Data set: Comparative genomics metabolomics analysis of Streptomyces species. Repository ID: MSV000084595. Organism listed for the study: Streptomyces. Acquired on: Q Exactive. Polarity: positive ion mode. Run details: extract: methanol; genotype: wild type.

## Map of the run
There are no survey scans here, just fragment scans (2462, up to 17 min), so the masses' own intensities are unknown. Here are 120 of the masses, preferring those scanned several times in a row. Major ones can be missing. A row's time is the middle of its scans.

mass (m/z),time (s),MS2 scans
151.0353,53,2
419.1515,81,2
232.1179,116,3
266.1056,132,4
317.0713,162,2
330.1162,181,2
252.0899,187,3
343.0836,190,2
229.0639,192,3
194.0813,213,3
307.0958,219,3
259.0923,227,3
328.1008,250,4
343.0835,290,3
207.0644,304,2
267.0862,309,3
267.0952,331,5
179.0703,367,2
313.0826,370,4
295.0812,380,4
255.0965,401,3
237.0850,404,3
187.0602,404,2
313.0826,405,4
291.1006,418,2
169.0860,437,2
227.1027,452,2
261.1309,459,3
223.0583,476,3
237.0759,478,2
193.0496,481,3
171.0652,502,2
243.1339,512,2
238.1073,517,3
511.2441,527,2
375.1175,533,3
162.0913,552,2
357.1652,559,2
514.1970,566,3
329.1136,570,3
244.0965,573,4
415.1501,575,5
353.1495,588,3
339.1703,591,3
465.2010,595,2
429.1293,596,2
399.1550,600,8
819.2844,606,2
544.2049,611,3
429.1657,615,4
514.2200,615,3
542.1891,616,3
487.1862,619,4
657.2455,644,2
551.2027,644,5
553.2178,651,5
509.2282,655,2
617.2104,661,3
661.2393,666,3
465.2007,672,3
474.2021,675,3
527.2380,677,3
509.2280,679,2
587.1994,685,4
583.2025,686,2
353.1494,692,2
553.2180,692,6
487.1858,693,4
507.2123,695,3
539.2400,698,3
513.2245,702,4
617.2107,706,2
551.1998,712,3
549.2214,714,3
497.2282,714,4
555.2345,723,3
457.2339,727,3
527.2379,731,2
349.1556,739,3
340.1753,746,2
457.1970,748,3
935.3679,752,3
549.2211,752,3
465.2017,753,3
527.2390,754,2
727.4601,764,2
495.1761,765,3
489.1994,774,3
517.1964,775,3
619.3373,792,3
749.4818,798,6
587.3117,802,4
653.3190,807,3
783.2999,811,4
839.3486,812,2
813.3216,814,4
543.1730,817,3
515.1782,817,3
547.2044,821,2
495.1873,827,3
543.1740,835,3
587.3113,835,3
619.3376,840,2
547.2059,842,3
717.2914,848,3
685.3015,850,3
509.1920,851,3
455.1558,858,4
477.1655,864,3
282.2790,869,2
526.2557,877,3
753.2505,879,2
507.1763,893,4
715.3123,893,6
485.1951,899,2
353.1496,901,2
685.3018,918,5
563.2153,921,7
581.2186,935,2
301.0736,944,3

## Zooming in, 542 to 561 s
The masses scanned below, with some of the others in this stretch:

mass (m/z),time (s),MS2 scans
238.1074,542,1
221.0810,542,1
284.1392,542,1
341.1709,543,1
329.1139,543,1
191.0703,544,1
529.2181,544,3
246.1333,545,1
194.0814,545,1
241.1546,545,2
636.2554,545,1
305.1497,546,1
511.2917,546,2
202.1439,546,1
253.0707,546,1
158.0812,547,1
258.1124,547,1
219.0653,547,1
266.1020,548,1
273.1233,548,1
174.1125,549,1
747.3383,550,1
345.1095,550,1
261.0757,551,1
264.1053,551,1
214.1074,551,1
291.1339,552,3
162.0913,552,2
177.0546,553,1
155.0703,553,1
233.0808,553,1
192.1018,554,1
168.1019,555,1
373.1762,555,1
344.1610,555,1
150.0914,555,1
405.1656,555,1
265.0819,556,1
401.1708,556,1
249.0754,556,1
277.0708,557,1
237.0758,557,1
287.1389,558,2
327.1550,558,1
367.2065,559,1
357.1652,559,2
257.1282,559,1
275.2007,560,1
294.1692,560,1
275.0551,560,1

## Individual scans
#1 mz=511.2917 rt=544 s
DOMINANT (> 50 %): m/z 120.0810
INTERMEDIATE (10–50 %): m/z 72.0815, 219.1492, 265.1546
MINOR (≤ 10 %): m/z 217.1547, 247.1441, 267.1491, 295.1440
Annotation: Ion C28H39N4O5+, likely [M+H]+ of C28H38N4O5; structure open. (p = 0.99). Class: Polypeptides.
Ranked candidates for C28H38N4O5 [M+H]+: CC(C)C(N)C(=O)NC(Cc1ccccc1)C(=O)NC(Cc1ccccc1)C(=O)NC(C(=O)O)C(C)C (in silico): 0.20 | Bilaid A, CC(C)C(NC(=O)C(N)Cc1ccccc1)C(=O)NC(C(=O)NC(Cc1ccccc1)C(=O)O)C(C)C: 0.05 | not listed: 0.75
Peaks: 72.0815 C4H10N+ | 120.0810 C8H10N+ | 217.1547 C10H21N2O3+ | 219.1492 C13H19N2O+ | 247.1441 C14H19N2O2+ | 265.1546 C14H21N2O3+ | 267.1491 C17H19N2O+ | 295.1440 C18H19N2O2+

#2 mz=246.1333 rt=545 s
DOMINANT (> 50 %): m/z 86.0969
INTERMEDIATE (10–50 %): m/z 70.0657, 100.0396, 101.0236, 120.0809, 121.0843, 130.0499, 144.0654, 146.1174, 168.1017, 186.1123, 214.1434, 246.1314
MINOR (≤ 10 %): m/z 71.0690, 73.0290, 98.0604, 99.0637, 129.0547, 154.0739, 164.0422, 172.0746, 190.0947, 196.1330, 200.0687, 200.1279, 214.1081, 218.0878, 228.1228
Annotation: Ion C11H20NO5+, likely [M+H]+ of C11H19NO5; structure open. (p = 0.98). Class: Carboxylic acids and derivatives.
Peaks: 70.0657 C4H8N+ (C7H12O5 lost) | 73.0290 C3H5O2+ (C8H15NO3 lost) | 86.0969 C5H12N+ (C6H8O5 lost) | 98.0604 C5H8NO+ (C6H12O4 lost) | 100.0396 C4H6NO2+ (C7H14O3 lost) | 101.0236 C4H5O3+ (C7H15NO2 lost) | 120.0809 C8H10N+ | 130.0499 C5H8NO3+ (C6H12O2 lost) | 144.0654 C6H10NO3+ (C5H10O2 lost) | 146.1174 C7H16NO2+ (C4H4O3 lost) | 168.1017 C9H14NO2+ (C2H6O3 lost) | 186.1123 C9H16NO3+ (C2H4O2 lost) | 228.1228 C11H18NO4+ (H2O lost) | 246.1314 C11H20NO5+ precursor

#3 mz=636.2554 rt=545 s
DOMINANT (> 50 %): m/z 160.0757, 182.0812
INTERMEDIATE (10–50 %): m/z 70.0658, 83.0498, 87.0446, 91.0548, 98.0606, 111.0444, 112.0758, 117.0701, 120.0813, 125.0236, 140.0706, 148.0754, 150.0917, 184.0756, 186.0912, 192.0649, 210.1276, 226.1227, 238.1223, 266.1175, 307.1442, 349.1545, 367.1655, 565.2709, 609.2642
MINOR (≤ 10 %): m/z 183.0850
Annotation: Small ions: 160.0757 C10H10NO+, 150.0917 C9H12NO+, 140.0706 C7H10NO2+, 125.0236 C6H5O3+, 120.0813 C8H10N+, 117.0701 C9H9+, 112.0758 C6H10NO+, 111.0444 C6H7O2+, 98.0606 C5H8NO+, 91.0548 C7H7+, 87.0446 C4H7O2+, 83.0498 C5H7O+. Often a marker: 120.0813 (phenylalanine immonium), 91.0548 (benzyl or tropylium); isomers are possible. Candidate ion formulas, none certain: C33H38N3O10+, score 0.15.

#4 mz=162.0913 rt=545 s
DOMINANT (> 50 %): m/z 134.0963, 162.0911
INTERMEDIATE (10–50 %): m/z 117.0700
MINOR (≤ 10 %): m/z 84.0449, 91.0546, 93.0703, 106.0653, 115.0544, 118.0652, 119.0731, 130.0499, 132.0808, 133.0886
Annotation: Ion C10H12NO+, likely [M+H]+ of C10H11NO; structure open. (p = 0.83).
Peaks: 93.0703 C7H9+ (C3H3NO lost) | 117.0700 C9H9+ (CH3NO lost) | 132.0808 C9H10N+ (CH2O lost) | 134.0963 C9H12N+ (CO lost) | 162.0911 C10H12NO+ precursor

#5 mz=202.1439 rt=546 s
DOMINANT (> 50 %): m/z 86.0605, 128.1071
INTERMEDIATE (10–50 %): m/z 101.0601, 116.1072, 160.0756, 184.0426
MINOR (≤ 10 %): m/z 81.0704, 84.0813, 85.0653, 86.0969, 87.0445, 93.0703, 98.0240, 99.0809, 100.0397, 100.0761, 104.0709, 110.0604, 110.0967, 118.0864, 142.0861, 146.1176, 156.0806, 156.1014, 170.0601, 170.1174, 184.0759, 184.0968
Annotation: Ion C10H20NO3+, likely [M+H]+ of C10H19NO3; structure open. (p = 0.97).
Peaks: 86.0605 C4H8NO+ (C6H12O2 lost) | 86.0969 C5H12N+ (C5H8O3 lost) | 100.0761 C5H10NO+ (C5H10O2 lost) | 101.0601 C5H9O2+ (C5H11NO lost) | 116.1072 C6H14NO+ (C4H6O2 lost) | 118.0864 C5H12NO2+ (C5H8O lost) | 128.1071 C7H14NO+ (C3H6O2 lost)

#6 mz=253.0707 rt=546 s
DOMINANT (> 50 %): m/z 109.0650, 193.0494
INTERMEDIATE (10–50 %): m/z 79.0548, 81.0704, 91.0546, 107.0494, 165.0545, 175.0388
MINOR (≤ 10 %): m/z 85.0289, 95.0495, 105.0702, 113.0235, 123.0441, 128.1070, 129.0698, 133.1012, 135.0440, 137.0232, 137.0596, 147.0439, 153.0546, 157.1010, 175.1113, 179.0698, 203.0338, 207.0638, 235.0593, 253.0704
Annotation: Ion C12H13O6+, likely [M+H]+ of C12H12O6; structure open. (p = 0.85).
Peaks: 79.0548 C6H7+ (C6H6O6 lost) | 81.0704 C6H9+ (C6H4O6 lost) | 91.0546 C7H7+ (C5H6O6 lost) | 95.0495 C6H7O+ (C6H6O5 lost) | 107.0494 C7H7O+ (C5H6O5 lost) | 109.0650 C7H9O+ (C5H4O5 lost) | 123.0441 C7H7O2+ (C5H6O4 lost) | 135.0440 C8H7O2+ (C4H6O4 lost) | 137.0596 C8H9O2+ (C4H4O4 lost) | 147.0439 C9H7O2+ (C3H6O4 lost) | 153.0546 C8H9O3+ (C4H4O3 lost) | 165.0545 C9H9O3+ (C3H4O3 lost) | 175.0388 C10H7O3+ (C2H6O3 lost) | 193.0494 C10H9O4+ (C2H4O2 lost) | 203.0338 C11H7O4+ | 253.0704 C12H13O6+ precursor

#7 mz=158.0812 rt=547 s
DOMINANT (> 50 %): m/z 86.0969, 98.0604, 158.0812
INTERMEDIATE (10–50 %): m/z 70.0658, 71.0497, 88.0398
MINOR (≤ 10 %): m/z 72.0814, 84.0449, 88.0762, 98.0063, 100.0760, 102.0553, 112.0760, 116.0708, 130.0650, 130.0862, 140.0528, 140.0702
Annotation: Ion formula C7H12NO3+; adduct and structure open. (p = 1.00).
Peaks: 70.0658 C4H8N+ (C3H4O3 lost) | 71.0497 C4H7O+ (C3H5NO2 lost) | 72.0814 C4H10N+ (C3H2O3 lost) | 84.0449 C4H6NO+ (C3H6O2 lost) | 86.0969 C5H12N+ (C2O3 lost) | 88.0398 C3H6NO2+ (C4H6O lost) | 88.0762 C4H10NO+ (C3H2O2 lost) | 98.0604 C5H8NO+ (C2H4O2 lost) | 102.0553 C4H8NO2+ (C3H4O lost) | 112.0760 C6H10NO+ (CH2O2 lost) | 116.0708 C5H10NO2+ (C2H2O lost) | 140.0702 C7H10NO2+ (H2O lost) | 158.0812 C7H12NO3+ precursor

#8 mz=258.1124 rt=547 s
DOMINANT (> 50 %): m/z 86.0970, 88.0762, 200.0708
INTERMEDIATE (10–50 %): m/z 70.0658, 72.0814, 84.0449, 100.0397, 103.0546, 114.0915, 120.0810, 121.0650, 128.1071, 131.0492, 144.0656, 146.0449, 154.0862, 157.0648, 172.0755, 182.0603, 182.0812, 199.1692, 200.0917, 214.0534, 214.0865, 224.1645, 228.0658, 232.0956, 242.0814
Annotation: Ion C15H16NO3+, likely [M+H]+ of C15H15NO3; structure open. (p = 0.84).
Peaks: 70.0658 C4H8N+ (C11H8O3 lost) | 72.0814 C4H10N+ (C11H6O3 lost) | 84.0449 C4H6NO+ (C11H10O2 lost) | 88.0762 C4H10NO+ (C11H6O2 lost) | 100.0397 C4H6NO2+ (C11H10O lost) | 103.0546 C8H7+ (C7H9NO3 lost) | 120.0810 C8H10N+ (C7H6O3 lost) | 121.0650 C8H9O+ (C7H7NO2 lost) | 131.0492 C9H7O+ (C6H9NO2 lost) | 144.0656 C6H10NO3+ (C9H6 lost) | 154.0862 C8H12NO2+ (C7H4O lost) | 157.0648 C11H9O+ (C4H7NO2 lost) | 172.0755 C11H10NO+ (C4H6O2 lost) | 182.0603 C12H8NO+ (C3H8O2 lost) | 182.0812 C9H12NO3+ (C6H4 lost) | 200.0708 C12H10NO2+ (C3H6O lost) | 214.0865 C13H12NO2+ (C2H4O lost) | 228.0658 C13H10NO3+ (C2H6 lost) | 242.0814 C14H12NO3+ (CH4 lost)

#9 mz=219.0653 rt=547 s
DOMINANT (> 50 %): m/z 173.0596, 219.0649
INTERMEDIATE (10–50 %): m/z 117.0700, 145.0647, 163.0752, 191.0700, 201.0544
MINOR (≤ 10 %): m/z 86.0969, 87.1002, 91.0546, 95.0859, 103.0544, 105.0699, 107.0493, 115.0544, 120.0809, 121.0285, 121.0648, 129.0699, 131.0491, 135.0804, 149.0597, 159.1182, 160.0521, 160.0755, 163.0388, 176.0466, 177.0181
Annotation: Mass differences fit H2O to 201.0544, CO to 191.0700, CH2O2 to 173.0596, C2H2O3 to 145.0647. Small ions: 145.0647 C10H9O+, 131.0491 C9H7O+, 129.0699 C10H9+, 121.0648 C8H9O+, 117.0700 C9H9+, 115.0544 C9H7+, 107.0493 C7H7O+, 105.0699 C8H9+, 103.0544 C8H7+, 91.0546 C7H7+, 86.0969 C5H12N+.

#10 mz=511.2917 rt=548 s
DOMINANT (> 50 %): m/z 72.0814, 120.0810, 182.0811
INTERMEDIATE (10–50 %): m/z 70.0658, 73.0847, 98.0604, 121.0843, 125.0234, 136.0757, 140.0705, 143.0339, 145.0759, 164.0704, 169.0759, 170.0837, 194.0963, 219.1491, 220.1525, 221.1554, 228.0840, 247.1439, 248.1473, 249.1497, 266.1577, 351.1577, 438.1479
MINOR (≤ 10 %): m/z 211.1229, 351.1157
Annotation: Ion C28H39N4O5+, likely [M+H]+ of C28H38N4O5; structure open. (p = 0.84).
Ranked candidates for C28H38N4O5 [M+H]+: Bilaid A, CC(C)C(NC(=O)C(N)Cc1ccccc1)C(=O)NC(C(=O)NC(Cc1ccccc1)C(=O)O)C(C)C: 0.10 | not listed: 0.90
Peaks: 70.0658 C4H8N+ | 72.0814 C4H10N+ | 98.0604 C5H8NO+ | 120.0810 C8H10N+ | 125.0234 C6H5O3+ | 136.0757 C8H10NO+ | 140.0705 C7H10NO2+ | 143.0339 C6H7O4+ | 145.0759 C9H9N2+ | 164.0704 C9H10NO2+ | 169.0759 C11H9N2+ | 170.0837 C11H10N2+• | 182.0811 C9H12NO3+ | 194.0963 C14H12N+ | 211.1229 C14H15N2+ | 219.1491 C13H19N2O+ | 247.1439 C14H19N2O2+ | 249.1497 C15H21O3+ | 351.1577 C20H21N3O3+•

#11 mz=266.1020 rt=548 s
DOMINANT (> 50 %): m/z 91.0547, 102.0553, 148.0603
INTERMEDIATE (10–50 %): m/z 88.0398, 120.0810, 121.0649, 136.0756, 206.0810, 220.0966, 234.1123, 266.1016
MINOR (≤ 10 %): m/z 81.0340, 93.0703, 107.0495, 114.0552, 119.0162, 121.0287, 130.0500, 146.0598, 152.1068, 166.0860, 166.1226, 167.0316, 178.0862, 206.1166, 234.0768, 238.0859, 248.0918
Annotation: Ion C13H16NO5+, likely [M+H]+ of C13H15NO5; structure open. (p = 0.94). Class: Carboxylic acids and derivatives.
Peaks: 81.0340 C5H5O+ (C8H11NO4 lost) | 88.0398 C3H6NO2+ (C10H10O3 lost) | 91.0547 C7H7+ (C6H9NO5 lost) | 102.0553 C4H8NO2+ (C9H8O3 lost) | 107.0495 C7H7O+ (C6H9NO4 lost) | 114.0552 C5H8NO2+ (C8H8O3 lost) | 120.0810 C8H10N+ (C5H6O5 lost) | 121.0287 C7H5O2+ (C6H11NO3 lost) | 121.0649 C8H9O+ (C5H7NO4 lost) | 130.0500 C5H8NO3+ (C8H8O2 lost) | 136.0756 C8H10NO+ (C5H6O4 lost) | 146.0598 C9H8NO+ (C4H8O4 lost) | 148.0603 C5H10NO4+ (C8H6O lost) | 178.0862 C10H12NO2+ (C3H4O3 lost) | 206.0810 C11H12NO3+ (C2H4O2 lost) | 220.0966 C12H14NO3+ (CH2O2 lost) | 266.1016 C13H16NO5+ precursor

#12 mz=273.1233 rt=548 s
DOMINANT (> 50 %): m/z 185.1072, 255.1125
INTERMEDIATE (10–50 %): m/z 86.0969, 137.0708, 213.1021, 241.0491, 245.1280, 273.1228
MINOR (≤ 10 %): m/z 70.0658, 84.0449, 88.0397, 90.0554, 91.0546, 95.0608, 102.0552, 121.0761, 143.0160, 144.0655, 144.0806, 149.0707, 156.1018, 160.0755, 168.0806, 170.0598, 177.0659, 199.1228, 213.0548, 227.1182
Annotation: Ion C15H17N2O3+, likely [M+H]+ of C15H16N2O3; structure open. (p = 0.92).
Ranked candidates for C15H16N2O3 [M+H]+: 5-acetamido-2-(2,5-dimethylpyrrol-1-yl)benzoic acid, CC(=O)Nc1ccc(-n2c(C)ccc2C)c(C(=O)O)c1: 0.18 | not listed: 0.82
Peaks: 70.0658 C4H8N+ | 84.0449 C4H6NO+ (C11H11NO2 lost) | 86.0969 C5H12N+ (C10H5NO3 lost) | 90.0554 C3H8NO2+ (C12H9NO lost) | 91.0546 C7H7+ (C8H10N2O3 lost) | 95.0608 C5H7N2+ (C10H10O3 lost) | 102.0552 C4H8NO2+ (C11H9NO lost) | 137.0708 C7H9N2O+ (C8H8O2 lost) | 144.0655 C6H10NO3+ (C9H7N lost) | 149.0707 C8H9N2O+ (C7H8O2 lost) | 168.0806 C12H10N+ (C3H7NO3 lost) | 170.0598 C11H8NO+ (C4H9NO2 lost) | 185.1072 C12H13N2+ (C3H4O3 lost) | 213.1021 C13H13N2O+ (C2H4O2 lost) | 227.1182 C14H15N2O+ (CH2O2 lost) | 255.1125 C15H15N2O2+ (H2O lost) | 273.1228 C15H17N2O3+ precursor

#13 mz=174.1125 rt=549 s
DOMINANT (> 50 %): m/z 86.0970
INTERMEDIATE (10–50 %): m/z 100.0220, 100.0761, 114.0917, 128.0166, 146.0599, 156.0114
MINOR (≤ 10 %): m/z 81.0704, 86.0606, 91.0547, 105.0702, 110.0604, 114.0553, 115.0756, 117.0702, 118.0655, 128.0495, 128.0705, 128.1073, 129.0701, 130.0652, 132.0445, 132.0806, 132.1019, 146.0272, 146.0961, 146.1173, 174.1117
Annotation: Ion C8H16NO3+, likely [M+H]+ of C8H15NO3; structure open. (p = 0.71). Class: Carboxylic acids and derivatives.
Peaks: 86.0606 C4H8NO+ (C4H8O2 lost) | 86.0970 C5H12N+ (C3H4O3 lost) | 91.0547 C7H7+ | 100.0761 C5H10NO+ (C3H6O2 lost) | 110.0604 C6H8NO+ | 114.0917 C6H12NO+ (C2H4O2 lost) | 128.1073 C7H14NO+ (CH2O2 lost) | 146.1173 C7H16NO2+ (CO lost) | 174.1117 C8H16NO3+ precursor

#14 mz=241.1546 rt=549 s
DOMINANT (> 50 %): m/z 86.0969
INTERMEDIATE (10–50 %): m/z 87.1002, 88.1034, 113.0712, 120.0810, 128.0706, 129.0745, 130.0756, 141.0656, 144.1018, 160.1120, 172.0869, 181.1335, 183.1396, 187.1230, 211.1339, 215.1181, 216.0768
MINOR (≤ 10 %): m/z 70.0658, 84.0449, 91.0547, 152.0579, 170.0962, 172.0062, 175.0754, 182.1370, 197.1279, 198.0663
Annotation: Best ion formula, uncertain: C12H21N2O3+. (p = 0.60).
Peaks: 70.0658 C4H8N+ (C8H13NO3 lost) | 84.0449 C4H6NO+ (C8H15NO2 lost) | 86.0969 C5H12N+ (C7H9NO3 lost) | 91.0547 C7H7+ (C5H14N2O3 lost) | 113.0712 C5H9N2O+ (C7H12O2 lost) | 120.0810 C8H10N+ (C4H11NO3 lost) | 128.0706 C6H10NO2+ (C6H11NO lost) | 141.0656 C6H9N2O2+ (C6H12O lost) | 144.1018 C7H14NO2+ (C5H7NO lost) | 160.1120 C11H14N+ | 170.0962 C12H12N+ | 181.1335 C10H17N2O+ (C2H4O2 lost) | 187.1230 C12H15N2+ (3 H2O lost)

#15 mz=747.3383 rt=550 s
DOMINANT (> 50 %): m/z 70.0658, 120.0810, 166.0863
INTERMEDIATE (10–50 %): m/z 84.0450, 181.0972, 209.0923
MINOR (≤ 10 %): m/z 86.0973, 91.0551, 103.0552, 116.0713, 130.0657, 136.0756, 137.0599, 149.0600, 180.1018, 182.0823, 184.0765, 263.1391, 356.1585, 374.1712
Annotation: Best ion formula, uncertain: C38H47N6O10+. (p = 0.72).
Ranked candidates for C19H23N3O5 [2M+H]+: O=C1CCC(C(=O)NC(Cc2ccccc2)C(=O)N2CCCC2C(=O)O)N1: 0.07 | O=C1CCC(C(=O)N2CCCC2C(=O)NC(Cc2ccccc2)C(=O)O)N1 (in silico): 0.03 | not listed: 0.90
Peaks: 70.0658 C4H8N+ | 84.0450 C4H6NO+ | 86.0973 C5H12N+ | 116.0713 C5H10NO2+ | 120.0810 C8H10N+ | 136.0756 C8H10NO+ | 166.0863 C9H12NO2+ | 181.0972 C9H13N2O2+ | 209.0923 C10H13N2O3+ | 374.1712 C19H24N3O5+

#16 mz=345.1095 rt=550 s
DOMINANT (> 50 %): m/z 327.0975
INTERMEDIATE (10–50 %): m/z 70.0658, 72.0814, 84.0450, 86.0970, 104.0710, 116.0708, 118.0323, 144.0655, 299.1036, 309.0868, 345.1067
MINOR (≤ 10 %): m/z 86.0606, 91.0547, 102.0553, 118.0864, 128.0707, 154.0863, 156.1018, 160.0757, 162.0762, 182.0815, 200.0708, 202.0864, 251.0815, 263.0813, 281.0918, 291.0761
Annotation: Mass differences fit CH2O2 to 299.1036. Small ions: 162.0762 C6H12NO4+, 160.0757 C10H10NO+, 156.1018 C8H14NO2+, 154.0863 C8H12NO2+, 144.0655 C6H10NO3+, 128.0707 C6H10NO2+, 118.0864 C5H12NO2+, 116.0708 C5H10NO2+, 104.0710 C4H10NO2+, 102.0553 C4H8NO2+, 91.0547 C7H7+, 86.0970 C5H12N+, 86.0606 C4H8NO+, 84.0450 C4H6NO+. Often a marker: 86.0970 (leucine or isoleucine immonium), 84.0450 (glutamate or glutamine fragment); isomers are possible.

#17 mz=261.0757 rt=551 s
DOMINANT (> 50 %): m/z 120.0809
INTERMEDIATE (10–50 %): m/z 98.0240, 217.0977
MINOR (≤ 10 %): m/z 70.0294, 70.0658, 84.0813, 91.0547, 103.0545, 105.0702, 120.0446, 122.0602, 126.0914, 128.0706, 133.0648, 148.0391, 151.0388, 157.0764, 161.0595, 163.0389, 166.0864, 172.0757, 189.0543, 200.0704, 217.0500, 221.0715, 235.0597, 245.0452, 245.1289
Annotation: Small ions: 151.0388 C8H7O3+, 98.0240 C4H4NO2+.

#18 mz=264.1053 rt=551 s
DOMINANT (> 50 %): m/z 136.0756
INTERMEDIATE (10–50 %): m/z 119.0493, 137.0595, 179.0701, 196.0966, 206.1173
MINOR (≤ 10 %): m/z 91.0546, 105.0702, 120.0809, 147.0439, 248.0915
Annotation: Candidate ion formulas, none certain: C14H18NO2S+, score 0.80. Top candidate: [M+H]+ of C14H17NO2S. Assuming C14H18NO2S+: fragments: 206.1173 C12H16NO2+, 147.0439 C9H7O2+, 137.0595 C8H9O2+, 136.0756 C8H10NO+, 119.0493 C8H7O+, 105.0702 C8H9+, 91.0546 C7H7+.

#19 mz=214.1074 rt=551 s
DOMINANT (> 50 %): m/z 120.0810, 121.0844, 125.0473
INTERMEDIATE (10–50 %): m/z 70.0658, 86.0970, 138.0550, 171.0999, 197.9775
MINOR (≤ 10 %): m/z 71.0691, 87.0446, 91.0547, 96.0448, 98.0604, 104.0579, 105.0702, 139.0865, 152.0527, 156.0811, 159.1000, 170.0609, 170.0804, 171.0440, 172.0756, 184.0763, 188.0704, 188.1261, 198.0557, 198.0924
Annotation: Ion C10H16NO4+, likely [M+H]+ of C10H15NO4; structure open. (p = 0.83).
Peaks: 70.0658 C4H8N+ (C6H8O4 lost) | 86.0970 C5H12N+ (C5H4O4 lost) | 87.0446 C4H7O2+ (C6H9NO2 lost) | 91.0547 C7H7+ (C3H9NO4 lost) | 96.0448 C5H6NO+ (C5H10O3 lost) | 98.0604 C5H8NO+ (C5H8O3 lost) | 105.0702 C8H9+ (C2H7NO4 lost) | 120.0810 C8H10N+ (C2H6O4 lost) | 125.0473 C6H7NO2+• | 138.0550 C7H8NO2+ (C3H8O2 lost)

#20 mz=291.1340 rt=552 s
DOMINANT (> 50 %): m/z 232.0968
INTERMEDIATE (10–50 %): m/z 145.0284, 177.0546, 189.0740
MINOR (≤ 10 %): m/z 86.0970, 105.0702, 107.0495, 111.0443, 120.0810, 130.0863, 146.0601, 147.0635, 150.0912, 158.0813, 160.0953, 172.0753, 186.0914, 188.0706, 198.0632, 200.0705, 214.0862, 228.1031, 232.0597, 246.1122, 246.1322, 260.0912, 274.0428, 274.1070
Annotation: Ion C15H19N2O4+, likely [M+H]+ of C15H18N2O4; structure open. (p = 0.76).
Peaks: 105.0702 C8H9+ (C7H10N2O4 lost) | 107.0495 C7H7O+ (C8H12N2O3 lost) | 111.0443 C6H7O2+ (C9H12N2O2 lost) | 120.0810 C8H10N+ (C7H9NO4 lost) | 145.0284 C9H5O2+ (C6H14N2O2 lost) | 146.0601 C9H8NO+ (C6H11NO3 lost) | 150.0912 C9H12NO+ (C6H7NO3 lost) | 158.0813 C7H12NO3+ (C8H7NO lost) | 177.0546 C10H9O3+ (C5H10N2O lost) | 186.0914 C12H12NO+ (C3H7NO3 lost) | 188.0706 C11H10NO2+ (C4H9NO2 lost) | 200.0705 C12H10NO2+ (C3H9NO2 lost) | 228.1031 C14H14NO2+ (CH5NO2 lost) | 232.0968 C13H14NO3+ (C2H5NO lost) | 246.1122 C14H16NO3+ (CH3NO lost) | 274.1070 C15H16NO4+ (NH3 lost)

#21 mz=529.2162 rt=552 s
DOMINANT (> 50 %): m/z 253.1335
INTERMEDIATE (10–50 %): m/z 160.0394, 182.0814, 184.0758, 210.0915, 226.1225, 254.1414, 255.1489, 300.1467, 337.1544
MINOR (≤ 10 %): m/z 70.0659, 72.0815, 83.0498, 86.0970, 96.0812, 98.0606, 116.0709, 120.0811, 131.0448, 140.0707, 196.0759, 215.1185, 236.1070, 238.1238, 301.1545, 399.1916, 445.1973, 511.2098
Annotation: Small ions: 140.0707 C7H10NO2+, 120.0811 C8H10N+, 116.0709 C5H10NO2+, 98.0606 C5H8NO+, 96.0812 C6H10N+, 86.0970 C5H12N+, 83.0498 C5H7O+.

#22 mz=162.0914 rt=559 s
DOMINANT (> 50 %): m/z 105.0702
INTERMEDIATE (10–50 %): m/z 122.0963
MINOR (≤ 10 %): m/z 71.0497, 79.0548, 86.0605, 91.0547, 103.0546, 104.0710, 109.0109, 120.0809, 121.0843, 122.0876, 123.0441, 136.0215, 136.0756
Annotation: Ion formula C10H12NO+; adduct and structure open. (p = 0.99).
Peaks: 71.0497 C4H7O+ (C6H5N lost) | 91.0547 C7H7+ (C3H5NO lost) | 105.0702 C8H9+ (C2H3NO lost)

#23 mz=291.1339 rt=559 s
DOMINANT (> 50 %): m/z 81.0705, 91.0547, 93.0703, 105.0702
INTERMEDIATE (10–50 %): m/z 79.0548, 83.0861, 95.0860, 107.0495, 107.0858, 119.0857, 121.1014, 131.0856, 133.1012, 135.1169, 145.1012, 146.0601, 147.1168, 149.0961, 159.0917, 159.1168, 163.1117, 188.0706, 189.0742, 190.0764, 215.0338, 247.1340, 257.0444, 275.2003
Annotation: Best ion formula, uncertain: C15H19N2O4+. This scan alone may not settle the call. (p = 0.74).
Peaks: 79.0548 C6H7+ | 81.0705 C6H9+ | 83.0861 C6H11+ | 91.0547 C7H7+ | 93.0703 C7H9+ (C8H10N2O4 lost) | 95.0860 C7H11+ (C8H8N2O4 lost) | 105.0702 C8H9+ (C7H10N2O4 lost) | 107.0495 C7H7O+ (C8H12N2O3 lost) | 107.0858 C8H11+ (C7H8N2O4 lost) | 119.0857 C9H11+ (C6H8N2O4 lost) | 121.1014 C9H13+ (C6H6N2O4 lost) | 131.0856 C10H11+ (C5H8N2O4 lost) | 133.1012 C10H13+ (C5H6N2O4 lost) | 135.1169 C10H15+ (C5H4N2O4 lost) | 145.1012 C11H13+ (C4H6N2O4 lost) | 146.0601 C9H8NO+ (C6H11NO3 lost) | 147.1168 C11H15+ (C4H4N2O4 lost) | 149.0961 C10H13O+ (C5H6N2O3 lost) | 159.0917 C10H11N2+ (C5H8O4 lost) | 159.1168 C12H15+ (C3H4N2O4 lost) | 163.1117 C11H15O+ (C4H4N2O3 lost) | 188.0706 C11H10NO2+ (C4H9NO2 lost)

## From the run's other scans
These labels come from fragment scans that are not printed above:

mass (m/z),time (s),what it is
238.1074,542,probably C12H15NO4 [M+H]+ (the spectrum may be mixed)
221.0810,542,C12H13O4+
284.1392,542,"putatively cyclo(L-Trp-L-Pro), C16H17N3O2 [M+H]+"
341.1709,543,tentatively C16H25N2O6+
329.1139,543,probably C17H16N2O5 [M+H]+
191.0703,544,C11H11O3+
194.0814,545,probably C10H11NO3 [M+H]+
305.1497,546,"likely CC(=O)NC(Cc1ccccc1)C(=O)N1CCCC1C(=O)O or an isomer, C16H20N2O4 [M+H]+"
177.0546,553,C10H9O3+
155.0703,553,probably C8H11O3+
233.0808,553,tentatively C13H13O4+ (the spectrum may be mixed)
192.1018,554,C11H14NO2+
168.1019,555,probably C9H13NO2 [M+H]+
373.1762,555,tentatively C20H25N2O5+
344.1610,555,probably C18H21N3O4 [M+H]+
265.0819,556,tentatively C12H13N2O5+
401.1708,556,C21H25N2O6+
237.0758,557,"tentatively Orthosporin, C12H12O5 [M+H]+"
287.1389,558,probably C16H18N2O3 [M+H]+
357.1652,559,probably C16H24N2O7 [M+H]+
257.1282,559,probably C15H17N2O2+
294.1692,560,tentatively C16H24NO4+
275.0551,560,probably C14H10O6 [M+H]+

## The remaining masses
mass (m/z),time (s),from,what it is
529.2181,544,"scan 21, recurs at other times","unlabelled (perhaps background, or a peak's tail)"
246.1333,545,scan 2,probably C11H19NO5 [M+H]+
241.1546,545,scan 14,tentatively C12H21N2O3+
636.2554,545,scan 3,unlabelled
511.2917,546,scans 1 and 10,probably C28H38N4O5 [M+H]+
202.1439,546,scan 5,probably C10H19NO3 [M+H]+
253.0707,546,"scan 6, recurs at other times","probably C12H12O6 [M+H]+ (perhaps background, or a peak's tail)"
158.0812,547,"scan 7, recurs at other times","C7H12NO3+ (perhaps background, or a peak's tail)"
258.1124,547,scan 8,probably C15H15NO3 [M+H]+
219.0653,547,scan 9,unlabelled
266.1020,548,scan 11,probably C13H15NO5 [M+H]+
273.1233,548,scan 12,probably C15H16N2O3 [M+H]+
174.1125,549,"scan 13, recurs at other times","probably C8H15NO3 [M+H]+ (perhaps background, or a peak's tail)"
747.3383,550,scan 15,tentatively C38H47N6O10+
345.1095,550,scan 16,unlabelled
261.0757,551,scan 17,unlabelled
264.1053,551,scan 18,unlabelled
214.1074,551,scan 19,probably C10H15NO4 [M+H]+
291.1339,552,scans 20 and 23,probably C15H18N2O4 [M+H]+
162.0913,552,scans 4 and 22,probably C10H11NO [M+H]+
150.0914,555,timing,probably [M+H-H2O]+ of the molecule that gives 168.1019 (C9H13NO2)
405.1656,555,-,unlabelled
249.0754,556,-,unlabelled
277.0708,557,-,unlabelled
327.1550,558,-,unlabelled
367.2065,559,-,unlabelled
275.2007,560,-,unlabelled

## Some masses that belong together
- At 555 s, 2 masses probably come from one molecule, C9H13NO2: 168.1019 [M+H]+ and 150.0914 [M+H-H2O]+.